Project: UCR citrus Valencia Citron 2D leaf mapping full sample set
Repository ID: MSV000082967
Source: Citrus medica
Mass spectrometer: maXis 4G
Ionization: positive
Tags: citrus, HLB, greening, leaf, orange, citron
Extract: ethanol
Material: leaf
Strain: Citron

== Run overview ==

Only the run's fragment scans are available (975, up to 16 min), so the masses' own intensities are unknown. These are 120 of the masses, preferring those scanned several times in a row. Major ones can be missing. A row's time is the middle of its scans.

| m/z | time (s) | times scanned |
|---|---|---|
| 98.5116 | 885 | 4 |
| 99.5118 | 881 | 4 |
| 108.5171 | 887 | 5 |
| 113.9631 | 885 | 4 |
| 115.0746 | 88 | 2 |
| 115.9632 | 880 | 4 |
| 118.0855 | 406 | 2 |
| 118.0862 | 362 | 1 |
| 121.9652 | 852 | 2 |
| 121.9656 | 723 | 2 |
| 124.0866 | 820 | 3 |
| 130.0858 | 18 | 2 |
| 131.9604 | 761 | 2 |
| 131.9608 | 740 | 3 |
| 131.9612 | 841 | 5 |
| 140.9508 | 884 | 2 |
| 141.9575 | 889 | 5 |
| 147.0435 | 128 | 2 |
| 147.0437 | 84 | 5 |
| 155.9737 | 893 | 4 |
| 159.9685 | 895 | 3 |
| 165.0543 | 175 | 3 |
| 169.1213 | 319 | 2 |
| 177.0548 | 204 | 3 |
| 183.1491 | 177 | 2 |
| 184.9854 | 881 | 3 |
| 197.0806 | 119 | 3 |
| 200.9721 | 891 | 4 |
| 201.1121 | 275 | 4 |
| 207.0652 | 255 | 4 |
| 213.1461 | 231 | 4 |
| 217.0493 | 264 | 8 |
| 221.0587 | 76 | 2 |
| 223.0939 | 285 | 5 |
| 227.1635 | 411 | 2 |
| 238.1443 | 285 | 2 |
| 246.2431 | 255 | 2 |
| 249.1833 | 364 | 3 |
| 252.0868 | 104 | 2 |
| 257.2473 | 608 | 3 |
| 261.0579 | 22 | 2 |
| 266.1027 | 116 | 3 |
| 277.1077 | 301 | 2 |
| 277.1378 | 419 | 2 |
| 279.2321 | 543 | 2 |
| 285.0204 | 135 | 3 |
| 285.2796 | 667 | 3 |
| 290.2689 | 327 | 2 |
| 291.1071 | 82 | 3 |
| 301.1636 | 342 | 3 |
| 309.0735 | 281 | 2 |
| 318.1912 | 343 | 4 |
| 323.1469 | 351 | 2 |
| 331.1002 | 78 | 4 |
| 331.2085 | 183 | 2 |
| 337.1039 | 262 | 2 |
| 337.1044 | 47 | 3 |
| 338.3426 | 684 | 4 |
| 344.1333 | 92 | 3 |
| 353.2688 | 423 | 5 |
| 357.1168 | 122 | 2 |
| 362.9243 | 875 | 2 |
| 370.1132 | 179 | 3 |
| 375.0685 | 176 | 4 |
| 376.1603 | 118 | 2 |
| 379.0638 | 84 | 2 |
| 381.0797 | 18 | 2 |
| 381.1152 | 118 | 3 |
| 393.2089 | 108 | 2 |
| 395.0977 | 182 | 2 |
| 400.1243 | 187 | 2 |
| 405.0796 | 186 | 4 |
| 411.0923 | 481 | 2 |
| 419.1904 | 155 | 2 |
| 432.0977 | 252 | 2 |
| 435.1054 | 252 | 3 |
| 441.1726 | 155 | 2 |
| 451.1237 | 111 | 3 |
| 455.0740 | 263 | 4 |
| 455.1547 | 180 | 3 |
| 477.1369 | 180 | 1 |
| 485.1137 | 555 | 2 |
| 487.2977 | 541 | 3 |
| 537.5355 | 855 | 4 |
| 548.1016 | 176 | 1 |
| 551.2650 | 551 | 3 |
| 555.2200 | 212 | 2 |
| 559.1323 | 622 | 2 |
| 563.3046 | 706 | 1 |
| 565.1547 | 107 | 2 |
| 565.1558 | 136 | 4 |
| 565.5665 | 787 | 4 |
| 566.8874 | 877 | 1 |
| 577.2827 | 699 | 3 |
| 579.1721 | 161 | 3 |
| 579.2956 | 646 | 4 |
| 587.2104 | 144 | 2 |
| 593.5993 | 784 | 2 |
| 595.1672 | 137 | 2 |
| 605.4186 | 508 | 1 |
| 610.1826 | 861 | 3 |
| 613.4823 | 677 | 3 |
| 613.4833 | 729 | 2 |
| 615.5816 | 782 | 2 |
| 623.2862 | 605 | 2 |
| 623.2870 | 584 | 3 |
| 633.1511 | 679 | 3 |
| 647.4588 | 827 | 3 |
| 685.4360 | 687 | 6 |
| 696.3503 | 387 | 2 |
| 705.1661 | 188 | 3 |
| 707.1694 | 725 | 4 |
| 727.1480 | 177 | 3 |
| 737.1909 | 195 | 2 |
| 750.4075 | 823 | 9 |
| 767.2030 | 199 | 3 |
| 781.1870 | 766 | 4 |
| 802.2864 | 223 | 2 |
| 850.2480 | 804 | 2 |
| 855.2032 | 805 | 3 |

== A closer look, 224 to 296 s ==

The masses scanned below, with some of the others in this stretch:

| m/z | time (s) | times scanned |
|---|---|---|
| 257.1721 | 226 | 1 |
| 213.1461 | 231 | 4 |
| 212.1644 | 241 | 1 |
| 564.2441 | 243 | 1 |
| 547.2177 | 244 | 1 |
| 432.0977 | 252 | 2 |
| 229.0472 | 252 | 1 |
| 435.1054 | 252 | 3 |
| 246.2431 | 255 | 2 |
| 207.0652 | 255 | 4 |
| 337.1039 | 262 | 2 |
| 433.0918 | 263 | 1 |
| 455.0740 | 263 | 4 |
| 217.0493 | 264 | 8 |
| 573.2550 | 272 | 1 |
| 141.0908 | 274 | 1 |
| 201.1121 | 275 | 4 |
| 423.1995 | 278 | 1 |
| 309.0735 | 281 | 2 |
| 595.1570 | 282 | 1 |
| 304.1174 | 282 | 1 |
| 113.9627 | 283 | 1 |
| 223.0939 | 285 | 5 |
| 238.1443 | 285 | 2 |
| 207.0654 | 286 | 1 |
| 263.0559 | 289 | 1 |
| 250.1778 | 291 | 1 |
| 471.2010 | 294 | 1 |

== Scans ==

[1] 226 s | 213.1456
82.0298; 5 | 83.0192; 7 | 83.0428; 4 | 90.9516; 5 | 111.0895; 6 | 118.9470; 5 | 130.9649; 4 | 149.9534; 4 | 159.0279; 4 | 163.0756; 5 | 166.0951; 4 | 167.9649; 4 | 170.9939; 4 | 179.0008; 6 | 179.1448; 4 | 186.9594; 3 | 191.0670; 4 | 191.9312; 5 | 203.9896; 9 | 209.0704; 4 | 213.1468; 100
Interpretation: Tentative composition C10H22NaO3+. This ion alone may not settle the call.

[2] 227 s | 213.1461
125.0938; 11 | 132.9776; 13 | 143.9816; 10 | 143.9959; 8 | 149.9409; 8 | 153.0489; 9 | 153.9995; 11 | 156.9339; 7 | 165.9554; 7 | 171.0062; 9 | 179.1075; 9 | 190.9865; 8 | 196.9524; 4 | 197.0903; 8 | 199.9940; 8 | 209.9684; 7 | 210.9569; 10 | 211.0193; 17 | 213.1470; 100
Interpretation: Ion formula C10H22NaO3+; adduct and structure open. This ion alone may not settle the call.

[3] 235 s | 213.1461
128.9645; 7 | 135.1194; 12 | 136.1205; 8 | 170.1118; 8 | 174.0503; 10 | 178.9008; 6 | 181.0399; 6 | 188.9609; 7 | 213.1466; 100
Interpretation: Tentative composition C10H22NaO3+. This ion alone may not settle the call.

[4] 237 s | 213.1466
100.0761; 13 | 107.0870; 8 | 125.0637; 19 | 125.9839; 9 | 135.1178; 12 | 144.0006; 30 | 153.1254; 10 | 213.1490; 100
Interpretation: Tentative composition C12H21O3+. This scan alone may not settle the call.

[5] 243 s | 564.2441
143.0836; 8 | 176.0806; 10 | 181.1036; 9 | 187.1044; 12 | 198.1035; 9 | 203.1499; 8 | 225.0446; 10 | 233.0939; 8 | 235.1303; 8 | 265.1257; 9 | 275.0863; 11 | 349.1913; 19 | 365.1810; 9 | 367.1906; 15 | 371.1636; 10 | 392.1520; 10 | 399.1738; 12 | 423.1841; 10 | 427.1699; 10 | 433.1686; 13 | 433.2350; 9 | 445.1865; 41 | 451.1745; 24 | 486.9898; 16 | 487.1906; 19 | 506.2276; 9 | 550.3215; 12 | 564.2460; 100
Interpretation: Tentative composition C28H38NO11+. This ion alone may not settle the call.
Assigned peaks: 564.2460: C28H38NO11+ (precursor) | 487.1906: C26H31O9+ loss of C2H7NO2 | 451.1745: C26H27O7+ | 445.1865: C24H29O8+ | 433.1686: C19H29O11+ | 423.1841: C18H31O11+ | 392.1520: C16H26NO10+ | 371.1636: C25H23O3+ | 367.1906: C23H27O4+ | 365.1810: C16H29O9+ | 349.1913: C27H25+ | 265.1257: C11H21O7+ | 235.1303: C14H19O3+ | 233.0939: C17H13O+

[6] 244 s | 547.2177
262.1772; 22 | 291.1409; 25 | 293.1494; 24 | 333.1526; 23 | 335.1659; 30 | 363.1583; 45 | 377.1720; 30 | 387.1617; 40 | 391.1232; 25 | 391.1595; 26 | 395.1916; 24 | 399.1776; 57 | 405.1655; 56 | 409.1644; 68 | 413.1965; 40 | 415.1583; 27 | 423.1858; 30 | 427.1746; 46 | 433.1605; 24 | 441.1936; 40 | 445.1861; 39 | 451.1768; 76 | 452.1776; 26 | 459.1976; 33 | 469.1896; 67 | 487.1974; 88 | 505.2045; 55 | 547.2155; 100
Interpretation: Tentative composition C28H35O11+.
Assigned peaks: 547.2155: C28H35O11+ (precursor) | 505.2045: C26H33O10+ loss of C2H2O | 487.1974: C26H31O9+ loss of C2H4O2 | 459.1976: C25H31O8+ loss of C3H4O3 | 451.1768: C26H27O7+ | 445.1861: C24H29O8+ | 433.1605: C26H25O6+ | 427.1746: C24H27O7+ | 415.1583: C19H27O10+ | 413.1965: C24H29O6+ | 409.1644: C24H25O6+ | 405.1655: C25H25O5+ | 399.1776: C23H27O6+ | 391.1595: C17H27O10+ | 391.1232: C16H23O11+ | 387.1617: C18H27O9+ | 377.1720: C24H25O4+ | 363.1583: C23H23O4+ | 335.1659: C22H23O3+ | 333.1526: C15H25O8+ | 291.1409: C13H23O7+

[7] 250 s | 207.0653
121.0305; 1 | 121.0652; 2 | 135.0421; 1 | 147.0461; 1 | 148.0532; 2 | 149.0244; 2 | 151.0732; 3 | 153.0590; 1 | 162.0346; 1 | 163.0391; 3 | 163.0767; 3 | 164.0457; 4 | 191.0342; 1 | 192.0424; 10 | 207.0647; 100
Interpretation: Citropten, C11H10O4, [M+H]+, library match (level 2). SMILES c1cc2c(OC)cc(OC)cc2oc1=O. Compound class: Coumarins and derivatives.
Assigned peaks: 207.0647: C11H11O4+ (precursor) | 191.0342: C10H7O4+ loss of CH4 | 163.0391: C9H7O3+ loss of C2H4O | 121.0652: C8H9O+ loss of C3H2O3

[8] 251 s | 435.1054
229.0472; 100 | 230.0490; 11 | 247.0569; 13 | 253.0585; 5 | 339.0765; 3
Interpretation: Elutes with scan 7, and together they fit one molecule, C11H10O4, as [M+H]+ there and [2M+Na]+ here. The ion is then C22H20NaO8+.
Assigned peaks: 247.0569: C11H12NaO5+

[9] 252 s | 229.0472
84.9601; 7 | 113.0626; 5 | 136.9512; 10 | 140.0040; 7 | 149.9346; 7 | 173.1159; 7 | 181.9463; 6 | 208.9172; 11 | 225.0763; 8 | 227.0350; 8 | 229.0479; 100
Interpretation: Appears at about the same time as scan 7, and the two masses fit one molecule, C11H10O4, as [M+H]+ there and [M+Na]+ here. The ion is then C11H10NaO4+.

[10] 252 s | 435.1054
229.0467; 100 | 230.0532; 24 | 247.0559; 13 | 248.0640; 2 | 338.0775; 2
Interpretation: Comes out with scan 7, and the two masses fit one molecule, C11H10O4, as [M+H]+ there and [2M+Na]+ here. That would make the ion C22H20NaO8+.
Assigned peaks: 247.0559: C11H12NaO5+ | 229.0467: C11H10NaO4+

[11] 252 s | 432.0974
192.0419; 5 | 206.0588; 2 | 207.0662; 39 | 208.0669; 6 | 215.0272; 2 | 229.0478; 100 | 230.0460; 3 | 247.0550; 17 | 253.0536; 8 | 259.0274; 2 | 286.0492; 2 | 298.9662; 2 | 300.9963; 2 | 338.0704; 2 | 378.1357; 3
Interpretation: No confident formula. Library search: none.

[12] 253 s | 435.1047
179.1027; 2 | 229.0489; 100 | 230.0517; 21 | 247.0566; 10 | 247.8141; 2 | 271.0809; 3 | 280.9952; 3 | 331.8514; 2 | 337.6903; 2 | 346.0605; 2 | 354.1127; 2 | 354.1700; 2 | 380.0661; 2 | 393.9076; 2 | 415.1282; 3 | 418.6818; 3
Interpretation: Appears at about the same time as scan 7, and the two masses fit one molecule, C11H10O4, as [M+H]+ there and [2M+Na]+ here. So this ion is probably C22H20NaO8+.
Assigned peaks: 247.0566: C11H12NaO5+ | 229.0489: C13H9O4+

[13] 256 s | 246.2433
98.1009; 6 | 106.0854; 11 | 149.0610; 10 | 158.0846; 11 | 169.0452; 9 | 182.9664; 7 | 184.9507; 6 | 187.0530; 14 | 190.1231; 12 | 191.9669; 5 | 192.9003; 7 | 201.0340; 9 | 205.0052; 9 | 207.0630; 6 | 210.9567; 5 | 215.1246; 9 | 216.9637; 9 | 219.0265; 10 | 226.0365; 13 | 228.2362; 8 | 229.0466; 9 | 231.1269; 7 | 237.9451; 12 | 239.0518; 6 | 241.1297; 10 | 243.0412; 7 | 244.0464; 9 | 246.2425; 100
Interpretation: Tentative composition C14H32NO2+.

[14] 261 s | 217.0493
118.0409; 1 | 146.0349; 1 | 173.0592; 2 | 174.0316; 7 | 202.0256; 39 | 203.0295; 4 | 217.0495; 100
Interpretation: Ion formula C12H9O4+; adduct and structure open. Likely class: Coumarins and derivatives.
Assigned peaks: 217.0495: C12H9O4+ (precursor) | 173.0592: C11H9O2+ loss of CO2

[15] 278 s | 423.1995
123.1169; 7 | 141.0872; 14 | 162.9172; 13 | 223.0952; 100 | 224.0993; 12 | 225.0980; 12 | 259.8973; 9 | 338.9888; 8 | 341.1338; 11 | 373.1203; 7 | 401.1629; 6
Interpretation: Tentative composition C20H32NaO8+. This scan alone may not settle the call.
Assigned peaks: 141.0872: C6H14NaO2+ | 123.1169: C9H15+

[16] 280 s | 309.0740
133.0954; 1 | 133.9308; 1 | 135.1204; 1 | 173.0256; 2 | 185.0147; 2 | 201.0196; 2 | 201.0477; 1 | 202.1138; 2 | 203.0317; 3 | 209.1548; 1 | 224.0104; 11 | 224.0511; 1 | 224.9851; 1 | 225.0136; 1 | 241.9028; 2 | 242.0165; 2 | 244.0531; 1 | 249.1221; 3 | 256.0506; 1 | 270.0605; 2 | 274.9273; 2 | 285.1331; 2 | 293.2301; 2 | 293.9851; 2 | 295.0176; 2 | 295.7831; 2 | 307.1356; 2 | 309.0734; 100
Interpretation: Tentative composition C16H14NaO5+.

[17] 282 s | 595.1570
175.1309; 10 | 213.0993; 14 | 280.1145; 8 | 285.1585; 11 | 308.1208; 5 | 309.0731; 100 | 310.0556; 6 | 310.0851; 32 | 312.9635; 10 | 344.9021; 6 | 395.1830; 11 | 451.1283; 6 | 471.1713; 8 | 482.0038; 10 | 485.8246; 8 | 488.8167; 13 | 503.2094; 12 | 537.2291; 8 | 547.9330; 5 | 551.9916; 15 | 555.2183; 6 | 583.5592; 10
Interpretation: Ion formula C32H28NaO10+; adduct and structure open. This scan alone may not settle the call.

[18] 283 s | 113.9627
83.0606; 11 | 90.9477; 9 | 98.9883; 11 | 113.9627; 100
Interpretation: Probably not a sample metabolite as such: iron adduct ion, FeC2H4NO+. This scan alone may not settle the call.

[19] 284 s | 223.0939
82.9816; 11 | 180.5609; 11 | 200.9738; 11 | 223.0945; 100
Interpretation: Tentative composition C10H16NaO4+. This ion alone may not settle the call.

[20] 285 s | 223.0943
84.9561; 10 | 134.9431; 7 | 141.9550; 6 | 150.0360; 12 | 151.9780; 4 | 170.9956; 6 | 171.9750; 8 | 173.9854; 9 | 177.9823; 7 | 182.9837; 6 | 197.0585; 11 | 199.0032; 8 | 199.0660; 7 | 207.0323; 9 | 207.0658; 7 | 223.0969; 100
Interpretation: Likely siloxane background ion. This scan alone may not settle the call.

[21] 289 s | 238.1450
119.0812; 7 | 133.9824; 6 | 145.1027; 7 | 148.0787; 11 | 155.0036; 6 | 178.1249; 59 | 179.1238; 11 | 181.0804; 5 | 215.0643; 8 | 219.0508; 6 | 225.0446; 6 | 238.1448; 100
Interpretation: Ion formula C13H20NO3+; adduct and structure open. This scan alone may not settle the call.

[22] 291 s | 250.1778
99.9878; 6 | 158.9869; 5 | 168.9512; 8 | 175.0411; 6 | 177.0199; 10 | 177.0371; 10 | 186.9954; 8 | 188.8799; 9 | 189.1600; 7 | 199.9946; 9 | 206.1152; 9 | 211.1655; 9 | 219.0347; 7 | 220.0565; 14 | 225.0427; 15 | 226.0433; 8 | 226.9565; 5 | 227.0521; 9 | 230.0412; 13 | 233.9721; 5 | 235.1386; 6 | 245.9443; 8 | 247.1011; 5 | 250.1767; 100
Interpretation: Ion formula C13H25NNaO2+; adduct and structure open. This ion alone may not settle the call.

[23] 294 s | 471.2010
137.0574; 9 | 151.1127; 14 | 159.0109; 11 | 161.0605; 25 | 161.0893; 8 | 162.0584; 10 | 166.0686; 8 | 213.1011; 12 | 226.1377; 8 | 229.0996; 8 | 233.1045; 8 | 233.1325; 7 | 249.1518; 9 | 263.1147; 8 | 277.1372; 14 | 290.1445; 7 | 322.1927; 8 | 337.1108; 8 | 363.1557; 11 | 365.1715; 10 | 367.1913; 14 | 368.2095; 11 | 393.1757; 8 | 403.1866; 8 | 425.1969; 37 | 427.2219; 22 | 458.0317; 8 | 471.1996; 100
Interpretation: Tentative composition C26H31O8+. This scan alone may not settle the call.

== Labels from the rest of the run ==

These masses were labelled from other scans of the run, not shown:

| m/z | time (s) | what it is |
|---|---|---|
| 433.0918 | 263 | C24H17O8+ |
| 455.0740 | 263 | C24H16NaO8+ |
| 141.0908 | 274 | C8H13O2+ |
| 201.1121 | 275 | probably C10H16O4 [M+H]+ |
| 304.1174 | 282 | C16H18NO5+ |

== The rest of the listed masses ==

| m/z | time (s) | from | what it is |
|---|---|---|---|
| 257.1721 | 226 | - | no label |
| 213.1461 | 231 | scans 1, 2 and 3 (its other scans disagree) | tentatively C10H22NaO3+ |
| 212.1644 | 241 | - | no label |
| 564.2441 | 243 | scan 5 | tentatively C28H38NO11+ |
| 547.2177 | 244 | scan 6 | tentatively C28H35O11+ |
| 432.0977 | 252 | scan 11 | no label |
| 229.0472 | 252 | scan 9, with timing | probably [M+Na]+ of the molecule that gives 207.0652 (putatively Citropten) |
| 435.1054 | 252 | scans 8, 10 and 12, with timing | probably [2M+Na]+ of the molecule that gives 207.0652 (putatively Citropten) |
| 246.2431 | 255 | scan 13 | tentatively C14H32NO2+ |
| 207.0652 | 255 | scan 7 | putatively Citropten, C11H10O4 [M+H]+ |
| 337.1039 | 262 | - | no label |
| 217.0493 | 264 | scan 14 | C12H9O4+ |
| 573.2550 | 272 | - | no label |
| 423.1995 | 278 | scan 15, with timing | probably [2M+Na]+ of the molecule that gives 201.1121 (C10H16O4) |
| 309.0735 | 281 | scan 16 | tentatively C16H14NaO5+ |
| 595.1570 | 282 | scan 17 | probably C32H28NaO10+ |
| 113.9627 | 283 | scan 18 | probably an iron adduct ion |
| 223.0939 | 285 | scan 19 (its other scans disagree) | tentatively C10H16NaO4+ |
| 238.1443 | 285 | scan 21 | probably C13H20NO3+ |
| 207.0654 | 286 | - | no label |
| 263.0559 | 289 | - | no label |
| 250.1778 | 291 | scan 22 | probably C13H25NNaO2+ |
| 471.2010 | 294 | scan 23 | tentatively C26H31O8+ |

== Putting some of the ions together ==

- At 255 s, 3 masses probably come from one molecule, putatively Citropten (C11H10O4): 207.0652 [M+H]+, 229.0472 [M+Na]+ and 435.1054 [2M+Na]+.
- At 275 s, 2 masses probably come from one molecule, C10H16O4: 201.1121 [M+H]+ and 423.1995 [2M+Na]+.